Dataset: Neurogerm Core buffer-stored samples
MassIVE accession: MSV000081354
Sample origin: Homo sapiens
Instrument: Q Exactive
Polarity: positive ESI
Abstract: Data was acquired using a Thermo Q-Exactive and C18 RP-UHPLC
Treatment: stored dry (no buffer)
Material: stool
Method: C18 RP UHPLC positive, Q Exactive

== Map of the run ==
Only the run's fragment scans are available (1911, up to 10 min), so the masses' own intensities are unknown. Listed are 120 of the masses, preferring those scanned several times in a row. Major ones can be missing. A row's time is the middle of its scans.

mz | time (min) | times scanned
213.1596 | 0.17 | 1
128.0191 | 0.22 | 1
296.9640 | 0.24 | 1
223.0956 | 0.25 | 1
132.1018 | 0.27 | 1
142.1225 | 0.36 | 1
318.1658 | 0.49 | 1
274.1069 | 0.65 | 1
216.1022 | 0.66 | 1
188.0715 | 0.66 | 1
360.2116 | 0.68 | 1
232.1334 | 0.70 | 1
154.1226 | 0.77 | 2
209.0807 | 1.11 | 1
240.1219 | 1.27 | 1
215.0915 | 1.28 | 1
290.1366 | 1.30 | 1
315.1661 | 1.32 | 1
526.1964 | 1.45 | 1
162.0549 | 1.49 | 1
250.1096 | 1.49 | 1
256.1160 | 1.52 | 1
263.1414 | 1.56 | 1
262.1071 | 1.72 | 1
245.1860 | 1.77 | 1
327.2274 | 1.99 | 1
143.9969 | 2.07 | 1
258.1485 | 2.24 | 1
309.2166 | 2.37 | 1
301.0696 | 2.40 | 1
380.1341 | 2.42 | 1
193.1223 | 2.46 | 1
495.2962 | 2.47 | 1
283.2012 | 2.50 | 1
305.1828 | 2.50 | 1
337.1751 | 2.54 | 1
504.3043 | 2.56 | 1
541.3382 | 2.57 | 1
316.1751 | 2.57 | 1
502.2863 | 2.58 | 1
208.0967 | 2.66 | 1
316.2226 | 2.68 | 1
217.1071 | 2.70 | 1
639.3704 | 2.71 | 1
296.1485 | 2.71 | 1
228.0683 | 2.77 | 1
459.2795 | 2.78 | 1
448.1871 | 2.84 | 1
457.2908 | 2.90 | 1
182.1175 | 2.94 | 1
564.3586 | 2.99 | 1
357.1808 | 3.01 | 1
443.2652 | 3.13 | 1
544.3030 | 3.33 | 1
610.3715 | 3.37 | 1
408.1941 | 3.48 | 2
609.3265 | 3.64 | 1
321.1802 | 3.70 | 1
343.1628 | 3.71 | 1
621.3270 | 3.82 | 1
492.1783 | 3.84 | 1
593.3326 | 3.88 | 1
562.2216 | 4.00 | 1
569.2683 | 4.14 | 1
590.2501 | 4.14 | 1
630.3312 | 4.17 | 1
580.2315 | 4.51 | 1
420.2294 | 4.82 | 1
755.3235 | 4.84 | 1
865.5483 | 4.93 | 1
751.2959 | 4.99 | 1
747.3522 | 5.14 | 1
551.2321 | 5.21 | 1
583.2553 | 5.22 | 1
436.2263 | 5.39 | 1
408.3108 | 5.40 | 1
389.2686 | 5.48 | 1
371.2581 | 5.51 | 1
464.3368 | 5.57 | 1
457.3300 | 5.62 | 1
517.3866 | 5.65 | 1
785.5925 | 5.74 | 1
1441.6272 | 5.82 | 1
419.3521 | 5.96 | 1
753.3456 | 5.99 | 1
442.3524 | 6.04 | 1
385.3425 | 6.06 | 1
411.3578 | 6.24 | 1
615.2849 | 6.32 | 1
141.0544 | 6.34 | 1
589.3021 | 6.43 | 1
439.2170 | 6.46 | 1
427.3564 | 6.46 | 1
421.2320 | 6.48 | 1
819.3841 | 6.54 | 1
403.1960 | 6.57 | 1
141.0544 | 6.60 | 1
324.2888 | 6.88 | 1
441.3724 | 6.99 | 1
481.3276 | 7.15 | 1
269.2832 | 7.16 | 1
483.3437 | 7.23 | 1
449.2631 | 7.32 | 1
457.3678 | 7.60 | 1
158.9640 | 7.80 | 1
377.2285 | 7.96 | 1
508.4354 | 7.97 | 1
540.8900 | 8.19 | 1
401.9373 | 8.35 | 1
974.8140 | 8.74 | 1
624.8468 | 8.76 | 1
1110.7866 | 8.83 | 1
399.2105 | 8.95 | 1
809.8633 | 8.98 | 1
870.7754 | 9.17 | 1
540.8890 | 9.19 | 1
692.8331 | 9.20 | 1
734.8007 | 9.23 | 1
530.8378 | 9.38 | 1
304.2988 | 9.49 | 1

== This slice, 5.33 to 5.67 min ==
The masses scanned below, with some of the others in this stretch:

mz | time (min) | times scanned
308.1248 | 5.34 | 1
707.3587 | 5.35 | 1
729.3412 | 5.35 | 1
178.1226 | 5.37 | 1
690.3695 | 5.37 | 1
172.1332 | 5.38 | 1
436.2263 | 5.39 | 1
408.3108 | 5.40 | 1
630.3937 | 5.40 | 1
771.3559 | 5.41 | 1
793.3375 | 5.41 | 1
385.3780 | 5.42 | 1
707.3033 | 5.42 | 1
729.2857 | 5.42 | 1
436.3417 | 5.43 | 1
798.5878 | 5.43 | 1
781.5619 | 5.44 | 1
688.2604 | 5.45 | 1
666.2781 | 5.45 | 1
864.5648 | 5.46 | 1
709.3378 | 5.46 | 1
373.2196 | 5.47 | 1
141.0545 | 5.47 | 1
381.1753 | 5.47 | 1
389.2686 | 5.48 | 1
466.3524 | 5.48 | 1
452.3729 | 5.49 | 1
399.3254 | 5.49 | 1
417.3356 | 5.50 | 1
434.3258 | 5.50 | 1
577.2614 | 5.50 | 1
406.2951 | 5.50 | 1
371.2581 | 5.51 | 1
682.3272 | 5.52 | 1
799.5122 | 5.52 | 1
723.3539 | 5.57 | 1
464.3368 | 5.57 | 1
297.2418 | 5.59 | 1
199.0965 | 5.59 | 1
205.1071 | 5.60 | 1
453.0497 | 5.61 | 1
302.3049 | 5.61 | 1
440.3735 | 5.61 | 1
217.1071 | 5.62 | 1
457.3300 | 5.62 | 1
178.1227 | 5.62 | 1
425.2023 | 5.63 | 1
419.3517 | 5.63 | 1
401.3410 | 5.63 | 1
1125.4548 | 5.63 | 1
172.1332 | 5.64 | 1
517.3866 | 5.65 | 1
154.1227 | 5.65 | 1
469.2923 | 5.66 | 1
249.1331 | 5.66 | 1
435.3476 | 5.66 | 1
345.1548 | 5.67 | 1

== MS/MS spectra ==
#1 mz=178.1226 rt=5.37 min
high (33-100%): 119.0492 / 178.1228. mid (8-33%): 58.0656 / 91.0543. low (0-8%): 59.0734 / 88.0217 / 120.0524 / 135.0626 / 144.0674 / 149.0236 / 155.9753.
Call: Composition C11H16NO+; not identified further. Confidence 1.00. Class: Benzene and substituted derivatives.
Ranked candidates for C11H16NO [M]+: (3-formylphenyl)methyl-trimethylazanium, C[N+](C)(C)Cc1cccc(C=O)c1 0.34 | (2-formylphenyl)methyl-trimethylazanium, C[N+](C)(C)Cc1ccccc1C=O 0.27 | trimethyl(phenacyl)azanium, C[N+](C)(C)CC(=O)c1ccccc1 0.16 | (4-formylphenyl)methyl-trimethylazanium, C[N+](C)(C)Cc1ccc(C=O)cc1 0.04 | other 0.19

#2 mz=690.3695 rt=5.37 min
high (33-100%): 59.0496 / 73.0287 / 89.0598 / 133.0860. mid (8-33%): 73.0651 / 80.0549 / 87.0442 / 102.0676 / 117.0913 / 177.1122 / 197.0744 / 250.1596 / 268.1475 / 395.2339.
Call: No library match. No confident formula. Low-mass fragments fit 133.0860 C6H13O3+, 89.0598 C4H9O2+, 87.0442 C4H7O2+, 73.0287 C3H5O2+, 59.0496 C3H7O+.

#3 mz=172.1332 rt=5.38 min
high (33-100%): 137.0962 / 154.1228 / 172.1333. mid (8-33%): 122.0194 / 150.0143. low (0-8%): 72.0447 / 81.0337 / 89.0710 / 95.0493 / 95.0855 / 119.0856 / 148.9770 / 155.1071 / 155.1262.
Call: Formula C9H17NO2, ion [M+H]+. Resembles gabapentin (C1CCCCC1(CN)CC(=O)O) but not peak for peak; possibly an isomer.

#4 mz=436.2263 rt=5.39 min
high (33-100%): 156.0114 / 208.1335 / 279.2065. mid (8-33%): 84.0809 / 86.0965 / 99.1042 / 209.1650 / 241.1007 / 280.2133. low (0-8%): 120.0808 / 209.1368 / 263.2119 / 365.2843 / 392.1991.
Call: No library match. Formula candidates: C22H34N3O4S+ 0.39. Low-mass fragments fit 120.0808 C8H10N+, 86.0965 C5H12N+, 84.0809 C5H10N+.

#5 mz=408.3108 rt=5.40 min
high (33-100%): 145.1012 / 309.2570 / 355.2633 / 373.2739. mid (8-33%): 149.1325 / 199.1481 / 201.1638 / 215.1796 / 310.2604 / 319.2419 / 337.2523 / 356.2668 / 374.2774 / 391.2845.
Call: C24H38O4, [M+NH4]+: 12-Ketolithocholic acid or an isomer (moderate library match). CC(CCC(=O)O)C1CCC2C3CCC4CC(O)CCC4(C)C3CC(=O)C12C

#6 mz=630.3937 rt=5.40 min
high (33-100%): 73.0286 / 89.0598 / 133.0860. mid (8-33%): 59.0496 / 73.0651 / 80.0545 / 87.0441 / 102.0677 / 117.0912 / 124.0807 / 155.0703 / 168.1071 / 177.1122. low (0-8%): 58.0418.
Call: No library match. No confident formula. Low-mass fragments fit 133.0860 C6H13O3+, 89.0598 C4H9O2+, 87.0441 C4H7O2+, 73.0286 C3H5O2+, 59.0496 C3H7O+.

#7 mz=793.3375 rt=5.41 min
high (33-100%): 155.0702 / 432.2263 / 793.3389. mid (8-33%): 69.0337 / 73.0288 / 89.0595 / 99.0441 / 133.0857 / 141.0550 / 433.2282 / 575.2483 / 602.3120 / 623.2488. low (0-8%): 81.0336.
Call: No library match. No confident formula. Low-mass fragments fit 155.0702 C8H11O3+, 141.0550 C7H9O3+, 99.0441 C5H7O2+, 89.0595 C4H9O2+, 69.0337 C4H5O+.

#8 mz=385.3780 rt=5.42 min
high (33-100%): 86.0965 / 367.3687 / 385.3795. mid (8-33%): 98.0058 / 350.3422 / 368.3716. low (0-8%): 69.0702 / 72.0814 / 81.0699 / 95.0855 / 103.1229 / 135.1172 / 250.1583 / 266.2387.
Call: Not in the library, but it fragments like 3-hydroxytetradecanoyl cadaverine (CCCCCCCCCCCC(O)CC(=O)NCCCCCN) offset by +56.0626 = +C4H8. That gives C23H48N2O2 ([M+H]+). The formula is firmer than the structure.

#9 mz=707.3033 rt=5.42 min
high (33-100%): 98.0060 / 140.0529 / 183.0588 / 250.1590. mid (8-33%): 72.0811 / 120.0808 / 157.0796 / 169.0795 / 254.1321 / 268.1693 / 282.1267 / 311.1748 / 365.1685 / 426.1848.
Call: Tentatively CC(C)c1nc(CNC(=O)NC(C(=O)NC(Cc2ccccc2)CC(O)C(Cc2ccccc2)NC(=O)OCc2cncs2)C(C)C)cs1 or a related isomer (C36H46N6O5S2, [M+H]+). Confidence 0.52. Class: Carboxylic acids and derivatives.
Ranked candidates for C36H46N6O5S2 [M+H]+: CC(C)c1nc(CNC(=O)NC(C(=O)NC(Cc2ccccc2)CC(O)C(Cc2ccccc2)NC(=O)OCc2cncs2)C(C)C)cs1 0.40 | CC(C)c1nc(CNC(=O)NC(C(=O)NC(Cc2ccccc2)C(O)CC(Cc2ccccc2)NC(=O)OCc2cncs2)C(C)C)cs1 (in silico) 0.04 | other 0.56

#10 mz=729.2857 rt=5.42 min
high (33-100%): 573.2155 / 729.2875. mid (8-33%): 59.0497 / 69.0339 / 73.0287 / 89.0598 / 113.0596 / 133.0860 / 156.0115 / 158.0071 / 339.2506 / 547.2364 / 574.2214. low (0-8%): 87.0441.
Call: Comes out with scan 9, and together they fit one molecule, C36H46N6O5S2, as [M+H]+ there and [M+Na]+ here. So this ion is probably C36H46N6NaO5S2+.

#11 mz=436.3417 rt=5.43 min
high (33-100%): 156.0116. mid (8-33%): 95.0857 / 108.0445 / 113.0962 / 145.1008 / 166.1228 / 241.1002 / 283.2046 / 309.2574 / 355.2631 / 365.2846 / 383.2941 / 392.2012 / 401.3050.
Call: Composition C26H46NO4+; not identified further. This scan alone may not settle the call.

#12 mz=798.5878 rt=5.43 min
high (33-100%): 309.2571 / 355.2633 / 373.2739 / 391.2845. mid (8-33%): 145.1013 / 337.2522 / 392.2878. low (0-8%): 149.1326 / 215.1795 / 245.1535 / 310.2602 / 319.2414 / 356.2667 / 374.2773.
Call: Comes out with scan 5, and the two masses fit one molecule, C24H38O4, as [M+NH4]+ there and [2M+NH4]+ here. Tentatively 12-Ketolithocholic acid, CC(CCC(=O)O)C1CCC2C3CCC4CC(O)CCC4(C)C3CC(=O)C12C or a related isomer (C24H38O4, [2M+NH4]+). Confidence 0.70. Class: Steroids and steroid derivatives. Another ion of the same compound would help confirm this.

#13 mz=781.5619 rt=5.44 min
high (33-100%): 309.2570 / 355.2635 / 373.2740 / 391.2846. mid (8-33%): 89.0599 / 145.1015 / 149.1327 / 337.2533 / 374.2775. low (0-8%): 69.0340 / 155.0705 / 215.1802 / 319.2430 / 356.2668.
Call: Elutes with scan 5, and together they fit one molecule, C24H38O4, as [M+NH4]+ there and [2M+H]+ here. So this ion is probably C48H77O8+.

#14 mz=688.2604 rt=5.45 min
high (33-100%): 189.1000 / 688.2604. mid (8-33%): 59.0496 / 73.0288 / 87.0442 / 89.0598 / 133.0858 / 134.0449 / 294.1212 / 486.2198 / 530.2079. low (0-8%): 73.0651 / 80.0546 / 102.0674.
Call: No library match. No confident formula. Low-mass fragments fit 133.0858 C6H13O3+, 89.0598 C4H9O2+, 87.0442 C4H7O2+, 73.0288 C3H5O2+, 59.0496 C3H7O+.

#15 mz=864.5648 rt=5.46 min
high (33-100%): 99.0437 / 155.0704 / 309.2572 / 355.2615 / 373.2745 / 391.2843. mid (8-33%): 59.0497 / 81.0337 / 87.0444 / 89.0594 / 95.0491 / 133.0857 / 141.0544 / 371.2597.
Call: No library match. No confident formula. Low-mass fragments fit 155.0704 C8H11O3+, 95.0491 C6H7O+, 89.0594 C4H9O2+, 81.0337 C5H5O+, 59.0497 C3H7O+.

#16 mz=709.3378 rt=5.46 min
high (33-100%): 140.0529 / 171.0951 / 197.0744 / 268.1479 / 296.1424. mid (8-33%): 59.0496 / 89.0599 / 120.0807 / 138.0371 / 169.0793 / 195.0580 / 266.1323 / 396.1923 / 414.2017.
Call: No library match. No confident formula. Low-mass fragments fit 120.0807 C8H10N+, 89.0599 C4H9O2+, 59.0496 C3H7O+.

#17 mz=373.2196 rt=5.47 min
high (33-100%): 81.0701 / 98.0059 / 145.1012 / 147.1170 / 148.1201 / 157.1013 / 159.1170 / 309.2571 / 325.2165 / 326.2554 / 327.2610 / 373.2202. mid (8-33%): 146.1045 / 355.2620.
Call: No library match. No confident formula. Precursor loses CH4S to 325.2165. Low-mass fragments fit 159.1170 C12H15+, 157.1013 C12H13+, 147.1170 C11H15+, 145.1012 C11H13+, 81.0701 C6H9+.

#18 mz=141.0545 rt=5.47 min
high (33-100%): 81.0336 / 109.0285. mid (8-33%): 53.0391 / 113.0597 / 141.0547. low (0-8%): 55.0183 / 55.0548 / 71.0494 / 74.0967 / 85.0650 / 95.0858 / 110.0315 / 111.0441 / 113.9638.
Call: Composition C7H9O3+; not identified further. Confidence 1.00.

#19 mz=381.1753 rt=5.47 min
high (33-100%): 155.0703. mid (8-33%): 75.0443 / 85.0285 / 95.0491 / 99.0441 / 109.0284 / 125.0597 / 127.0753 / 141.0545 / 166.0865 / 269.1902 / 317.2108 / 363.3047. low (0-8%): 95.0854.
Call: Composition C16H29O10+; not identified further. Confidence 0.98.

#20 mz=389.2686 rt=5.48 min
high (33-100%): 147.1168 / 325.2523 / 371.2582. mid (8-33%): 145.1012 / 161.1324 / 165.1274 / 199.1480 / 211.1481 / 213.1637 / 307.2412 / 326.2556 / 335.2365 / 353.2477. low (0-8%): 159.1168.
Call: Composition C24H37O4+; not identified further. Confidence 1.00. Class: Steroids and steroid derivatives.

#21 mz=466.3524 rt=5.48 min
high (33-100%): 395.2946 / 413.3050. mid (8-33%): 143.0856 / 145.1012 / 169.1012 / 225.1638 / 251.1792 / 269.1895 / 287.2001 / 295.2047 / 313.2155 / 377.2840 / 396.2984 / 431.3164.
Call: C27H48NO5+; most likely C27H44O5 as [M+NH4]+. No structure assigned. Confidence 0.98. Class: Steroids and steroid derivatives.
Ranked candidates for C27H44O5 [M+NH4]+: 3alpha,12alpha-Dihydroxy-7-oxo-5beta-cholestan-26-oic acid, CC(CCCC(C)C1CCC2C3C(=O)CC4CC(O)CCC4(C)C3CC(O)C12C)C(=O)O 0.15 | CC1(C)CCC(C(C)(O)C2CCC3(O)C4=CCC5CC(O)C(O)CC5(C)C4CCC23C)O1 0.04 | other 0.81

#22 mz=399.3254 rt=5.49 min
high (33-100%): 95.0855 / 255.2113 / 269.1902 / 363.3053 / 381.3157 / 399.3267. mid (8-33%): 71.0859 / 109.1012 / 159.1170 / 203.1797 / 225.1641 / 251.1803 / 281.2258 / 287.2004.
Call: Composition C27H43O2+; not identified further. Confidence 0.99. Class: Steroids and steroid derivatives.

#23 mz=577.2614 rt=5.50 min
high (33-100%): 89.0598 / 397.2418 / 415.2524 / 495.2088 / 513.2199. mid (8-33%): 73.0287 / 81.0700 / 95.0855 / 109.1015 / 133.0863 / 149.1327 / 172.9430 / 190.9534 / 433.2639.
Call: Tentative composition C26H37N6O9+. This spectrum alone may not be enough to confirm it. Confidence 0.58.

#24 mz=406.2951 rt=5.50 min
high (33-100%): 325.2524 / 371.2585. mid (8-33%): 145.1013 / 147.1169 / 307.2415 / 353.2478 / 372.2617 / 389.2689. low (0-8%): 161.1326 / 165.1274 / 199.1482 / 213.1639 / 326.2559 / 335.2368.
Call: Composition C24H40NO4+; not identified further. Confidence 1.00. Class: Steroids and steroid derivatives.

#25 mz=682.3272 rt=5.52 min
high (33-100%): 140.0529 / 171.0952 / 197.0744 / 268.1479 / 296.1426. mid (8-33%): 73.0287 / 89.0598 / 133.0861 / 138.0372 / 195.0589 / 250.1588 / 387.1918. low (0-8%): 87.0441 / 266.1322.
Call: C35H48N5O7S+; most likely C35H47N5O7S as [M+H]+. No structure assigned. Confidence 0.90.
Ranked candidates for C35H47N5O7S [M+H]+: CC(C)c1nc(CN(C)C(=O)NC(C(=O)NC(Cc2ccccc2)CC(O)C(Cc2ccccc2)NC(=O)OCC(=O)O)C(C)C)cs1 (in silico) 0.19 | CC(C)c1nc(CN(C)C(=O)NC(C(=O)NC(Cc2ccccc2)C(O)CC(Cc2ccccc2)NC(=O)OCC(=O)O)C(C)C)cs1 (in silico) 0.04 | other 0.77

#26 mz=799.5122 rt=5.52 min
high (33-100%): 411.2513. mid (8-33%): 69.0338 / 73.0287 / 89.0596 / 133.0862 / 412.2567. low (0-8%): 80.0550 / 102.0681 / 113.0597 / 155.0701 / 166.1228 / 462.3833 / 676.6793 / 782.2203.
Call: C48H72NaO8+; most likely C24H36O4 as [2M+Na]+. No structure assigned. Another ion of the same compound would help confirm this. Confidence 0.91.

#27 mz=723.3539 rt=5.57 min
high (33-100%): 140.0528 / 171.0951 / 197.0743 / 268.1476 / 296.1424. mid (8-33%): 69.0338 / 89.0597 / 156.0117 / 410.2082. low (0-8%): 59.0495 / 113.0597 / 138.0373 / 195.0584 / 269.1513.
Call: Tentative composition C37H51N6O7S+. Another ion of the same compound would help confirm this. Confidence 0.79.

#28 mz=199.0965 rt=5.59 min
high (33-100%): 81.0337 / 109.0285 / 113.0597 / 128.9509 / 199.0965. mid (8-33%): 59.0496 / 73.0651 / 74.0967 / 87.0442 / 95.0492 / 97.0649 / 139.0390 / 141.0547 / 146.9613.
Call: C10H15O4+; most likely C10H14O4 as [M+H]+. No structure assigned. Confidence 0.72.
Ranked candidates for C10H14O4 [M+H]+: 2-[5-(methoxymethyl)furan-2-yl]-1,3-dioxane, COCc1ccc(C2OCCCO2)o1 0.20 | other 0.80

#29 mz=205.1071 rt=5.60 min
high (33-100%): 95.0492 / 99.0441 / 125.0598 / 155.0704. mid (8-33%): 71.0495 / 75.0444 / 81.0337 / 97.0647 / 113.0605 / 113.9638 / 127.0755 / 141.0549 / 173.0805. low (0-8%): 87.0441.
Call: Composition C9H17O5+; not identified further. Confidence 0.99.

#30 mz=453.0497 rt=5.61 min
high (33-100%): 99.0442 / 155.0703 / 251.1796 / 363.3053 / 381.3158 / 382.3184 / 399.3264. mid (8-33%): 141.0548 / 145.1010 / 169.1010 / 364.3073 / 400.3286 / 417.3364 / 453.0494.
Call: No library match. No confident formula. Low-mass fragments fit 169.1010 C13H13+, 155.0703 C8H11O3+, 145.1010 C11H13+, 141.0548 C7H9O3+, 99.0442 C5H7O2+.

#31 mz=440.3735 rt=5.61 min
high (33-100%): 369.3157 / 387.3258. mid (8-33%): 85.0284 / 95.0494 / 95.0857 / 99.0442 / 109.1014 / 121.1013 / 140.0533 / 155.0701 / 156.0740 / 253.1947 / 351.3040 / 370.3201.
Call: C26H50NO4+; most likely C26H46O4 as [M+NH4]+. No structure assigned. Confidence 0.97. Class: Steroids and steroid derivatives.
Ranked candidates for C26H46O4 [M+NH4]+: CC(CCC(C)(C)O)C1CCC2C3C(O)CC4CC(O)CCC4(C)C3CC(O)C12C 0.13 | CCC(O)CCC(C)C1CCC2C3C(O)CC4CC(O)CCC4(C)C3CC(O)C12C 0.04 | other 0.83

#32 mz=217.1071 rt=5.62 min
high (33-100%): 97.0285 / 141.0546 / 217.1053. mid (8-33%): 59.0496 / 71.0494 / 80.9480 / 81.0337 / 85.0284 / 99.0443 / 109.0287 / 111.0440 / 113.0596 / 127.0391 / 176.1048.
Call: Composition C10H17O5+; not identified further. Confidence 0.98.

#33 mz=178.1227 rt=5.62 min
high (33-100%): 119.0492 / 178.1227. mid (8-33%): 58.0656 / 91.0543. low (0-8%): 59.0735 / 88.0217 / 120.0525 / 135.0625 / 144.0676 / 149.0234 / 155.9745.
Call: Composition C11H16NO+; not identified further. Confidence 1.00. Class: Benzene and substituted derivatives.
Ranked candidates for C11H16NO [M]+: (3-formylphenyl)methyl-trimethylazanium, C[N+](C)(C)Cc1cccc(C=O)c1 0.34 | (2-formylphenyl)methyl-trimethylazanium, C[N+](C)(C)Cc1ccccc1C=O 0.27 | trimethyl(phenacyl)azanium, C[N+](C)(C)CC(=O)c1ccccc1 0.16 | (4-formylphenyl)methyl-trimethylazanium, C[N+](C)(C)Cc1ccc(C=O)cc1 0.04 | other 0.19

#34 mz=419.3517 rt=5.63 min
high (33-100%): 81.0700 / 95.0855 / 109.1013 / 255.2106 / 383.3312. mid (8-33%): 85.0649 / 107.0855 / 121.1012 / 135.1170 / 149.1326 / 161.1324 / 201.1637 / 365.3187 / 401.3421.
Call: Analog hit: Panaxadiol | CC1(C)CCCC(C)(C2CCC3(C)C2C(O)CC2C4(C)CCC(O)C(C)(C)C4CCC23C)O1 | [M+H]+ | delta -42.0470 | -C3H6. Formula C27H46O3, [M+H]+. The formula is firmer than the structure.

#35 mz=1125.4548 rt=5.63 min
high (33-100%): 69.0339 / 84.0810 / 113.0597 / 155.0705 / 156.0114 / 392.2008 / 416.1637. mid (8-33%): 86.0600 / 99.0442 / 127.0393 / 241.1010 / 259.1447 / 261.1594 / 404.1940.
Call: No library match. No confident formula. Low-mass fragments fit 155.0705 C8H11O3+, 113.0597 C6H9O2+, 86.0600 C4H8NO+, 84.0810 C5H10N+, 69.0339 C4H5O+.

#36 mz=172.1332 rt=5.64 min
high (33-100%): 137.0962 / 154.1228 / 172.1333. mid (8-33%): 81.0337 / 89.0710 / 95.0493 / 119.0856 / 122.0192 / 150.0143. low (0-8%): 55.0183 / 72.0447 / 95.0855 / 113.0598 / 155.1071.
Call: [M+H]+ of C9H17NO2. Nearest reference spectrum gabapentin, NCC1(CC(=O)O)CCCCC1; the fit is partial, so an isomer is as likely.

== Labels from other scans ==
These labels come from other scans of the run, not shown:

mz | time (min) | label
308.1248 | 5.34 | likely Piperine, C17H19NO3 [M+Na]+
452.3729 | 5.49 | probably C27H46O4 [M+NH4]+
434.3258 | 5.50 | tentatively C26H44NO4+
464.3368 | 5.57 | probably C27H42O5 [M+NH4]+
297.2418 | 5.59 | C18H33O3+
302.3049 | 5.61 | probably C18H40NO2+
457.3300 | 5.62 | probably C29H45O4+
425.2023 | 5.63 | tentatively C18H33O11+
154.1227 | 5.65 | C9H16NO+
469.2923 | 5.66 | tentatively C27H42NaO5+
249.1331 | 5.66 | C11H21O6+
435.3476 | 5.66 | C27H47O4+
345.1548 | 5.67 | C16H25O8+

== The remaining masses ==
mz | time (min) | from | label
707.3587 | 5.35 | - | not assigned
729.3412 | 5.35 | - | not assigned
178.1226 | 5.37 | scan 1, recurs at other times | C11H16NO+ (perhaps background, or a peak's tail)
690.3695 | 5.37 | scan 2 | not assigned
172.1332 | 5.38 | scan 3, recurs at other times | tentatively gabapentin or an isomer, C9H17NO2 [M+H]+ (perhaps background, or a peak's tail)
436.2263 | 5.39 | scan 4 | not assigned
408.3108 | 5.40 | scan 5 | tentatively 12-Ketolithocholic acid or an isomer, C24H38O4 [M+NH4]+
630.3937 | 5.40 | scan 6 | not assigned
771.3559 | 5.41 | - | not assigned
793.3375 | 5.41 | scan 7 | not assigned
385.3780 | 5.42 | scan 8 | probably C23H48N2O2 [M+H]+
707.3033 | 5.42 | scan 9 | tentatively CC(C)c1nc(CNC(=O)NC(C(=O)NC(Cc2ccccc2)CC(O)C(Cc2ccccc2)NC(=O)OCc2cncs2)C(C)C)cs1 or an isomer, C36H46N6O5S2 [M+H]+
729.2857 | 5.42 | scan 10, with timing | probably [M+Na]+ of the molecule that gives 707.3033 (C36H46N6O5S2)
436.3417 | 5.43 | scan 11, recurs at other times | probably C26H46NO4+ (perhaps background, or a peak's tail)
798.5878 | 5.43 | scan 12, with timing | probably [2M+NH4]+ of the molecule that gives 408.3108 (tentatively 12-Ketolithocholic acid or an isomer)
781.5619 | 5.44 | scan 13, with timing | probably [2M+H]+ of the molecule that gives 408.3108 (tentatively 12-Ketolithocholic acid or an isomer)
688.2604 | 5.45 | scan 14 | not assigned
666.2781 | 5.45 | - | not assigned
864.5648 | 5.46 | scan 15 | not assigned
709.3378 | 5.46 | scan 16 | not assigned
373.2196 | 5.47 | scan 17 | not assigned
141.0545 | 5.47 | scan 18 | C7H9O3+
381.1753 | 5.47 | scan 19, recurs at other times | C16H29O10+ (perhaps background, or a peak's tail)
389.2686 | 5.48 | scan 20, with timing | probably [M+H]+ of the molecule that gives 799.5122 (C24H36O4)
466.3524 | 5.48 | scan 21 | probably C27H44O5 [M+NH4]+
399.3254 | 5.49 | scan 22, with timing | probably [M+H-2H2O]+ of the molecule that gives 452.3729 (C27H46O4)
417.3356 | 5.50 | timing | probably [M+H-H2O]+ of the molecule that gives 452.3729 (C27H46O4)
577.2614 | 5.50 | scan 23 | tentatively C26H37N6O9+
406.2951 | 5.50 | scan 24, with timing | probably [M+NH4]+ of the molecule that gives 799.5122 (C24H36O4)
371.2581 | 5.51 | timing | probably [M+H-H2O]+ of the molecule that gives 799.5122 (C24H36O4)
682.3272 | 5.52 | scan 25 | probably C35H47N5O7S [M+H]+
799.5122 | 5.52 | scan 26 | probably C24H36O4 [2M+Na]+
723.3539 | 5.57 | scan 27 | tentatively C37H51N6O7S+
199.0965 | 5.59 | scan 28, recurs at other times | probably C10H14O4 [M+H]+ (perhaps background, or a peak's tail)
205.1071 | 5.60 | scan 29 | C9H17O5+
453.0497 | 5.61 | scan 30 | not assigned
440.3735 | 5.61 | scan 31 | probably C26H46O4 [M+NH4]+
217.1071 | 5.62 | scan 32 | C10H17O5+
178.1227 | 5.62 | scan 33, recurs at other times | C11H16NO+ (perhaps background, or a peak's tail)
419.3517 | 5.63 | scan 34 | probably C27H46O3 [M+H]+
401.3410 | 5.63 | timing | probably [M+H-H2O]+ of the molecule that gives 419.3517 (C27H46O3)
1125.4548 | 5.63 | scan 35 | not assigned
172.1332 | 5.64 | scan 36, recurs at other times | tentatively gabapentin or an isomer, C9H17NO2 [M+H]+ (perhaps background, or a peak's tail)
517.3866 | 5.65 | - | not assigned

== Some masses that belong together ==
- At 5.40 min, 3 masses probably come from one molecule, tentatively 12-Ketolithocholic acid or an isomer (C24H38O4): 408.3108 [M+NH4]+, 781.5619 [2M+H]+ and 798.5878 [2M+NH4]+.
- At 5.42 min, 2 masses probably come from one molecule, tentatively CC(C)c1nc(CNC(=O)NC(C(=O)NC(Cc2ccccc2)CC(O)C(Cc2ccccc2)NC(=O)OCc2cncs2)C(C)C)cs1 or an isomer (C36H46N6O5S2): 707.3033 [M+H]+ and 729.2857 [M+Na]+.
- At 5.49 min, 3 masses probably come from one molecule, C27H46O4: 452.3729 [M+NH4]+, 417.3356 [M+H-H2O]+ and 399.3254 [M+H-2H2O]+.
- At 5.52 min, 4 masses probably come from one molecule, C24H36O4: 799.5122 [2M+Na]+, 389.2686 [M+H]+, 406.2951 [M+NH4]+ and 371.2581 [M+H-H2O]+.
- At 5.63 min, 2 masses probably come from one molecule, C27H46O3: 419.3517 [M+H]+ and 401.3410 [M+H-H2O]+.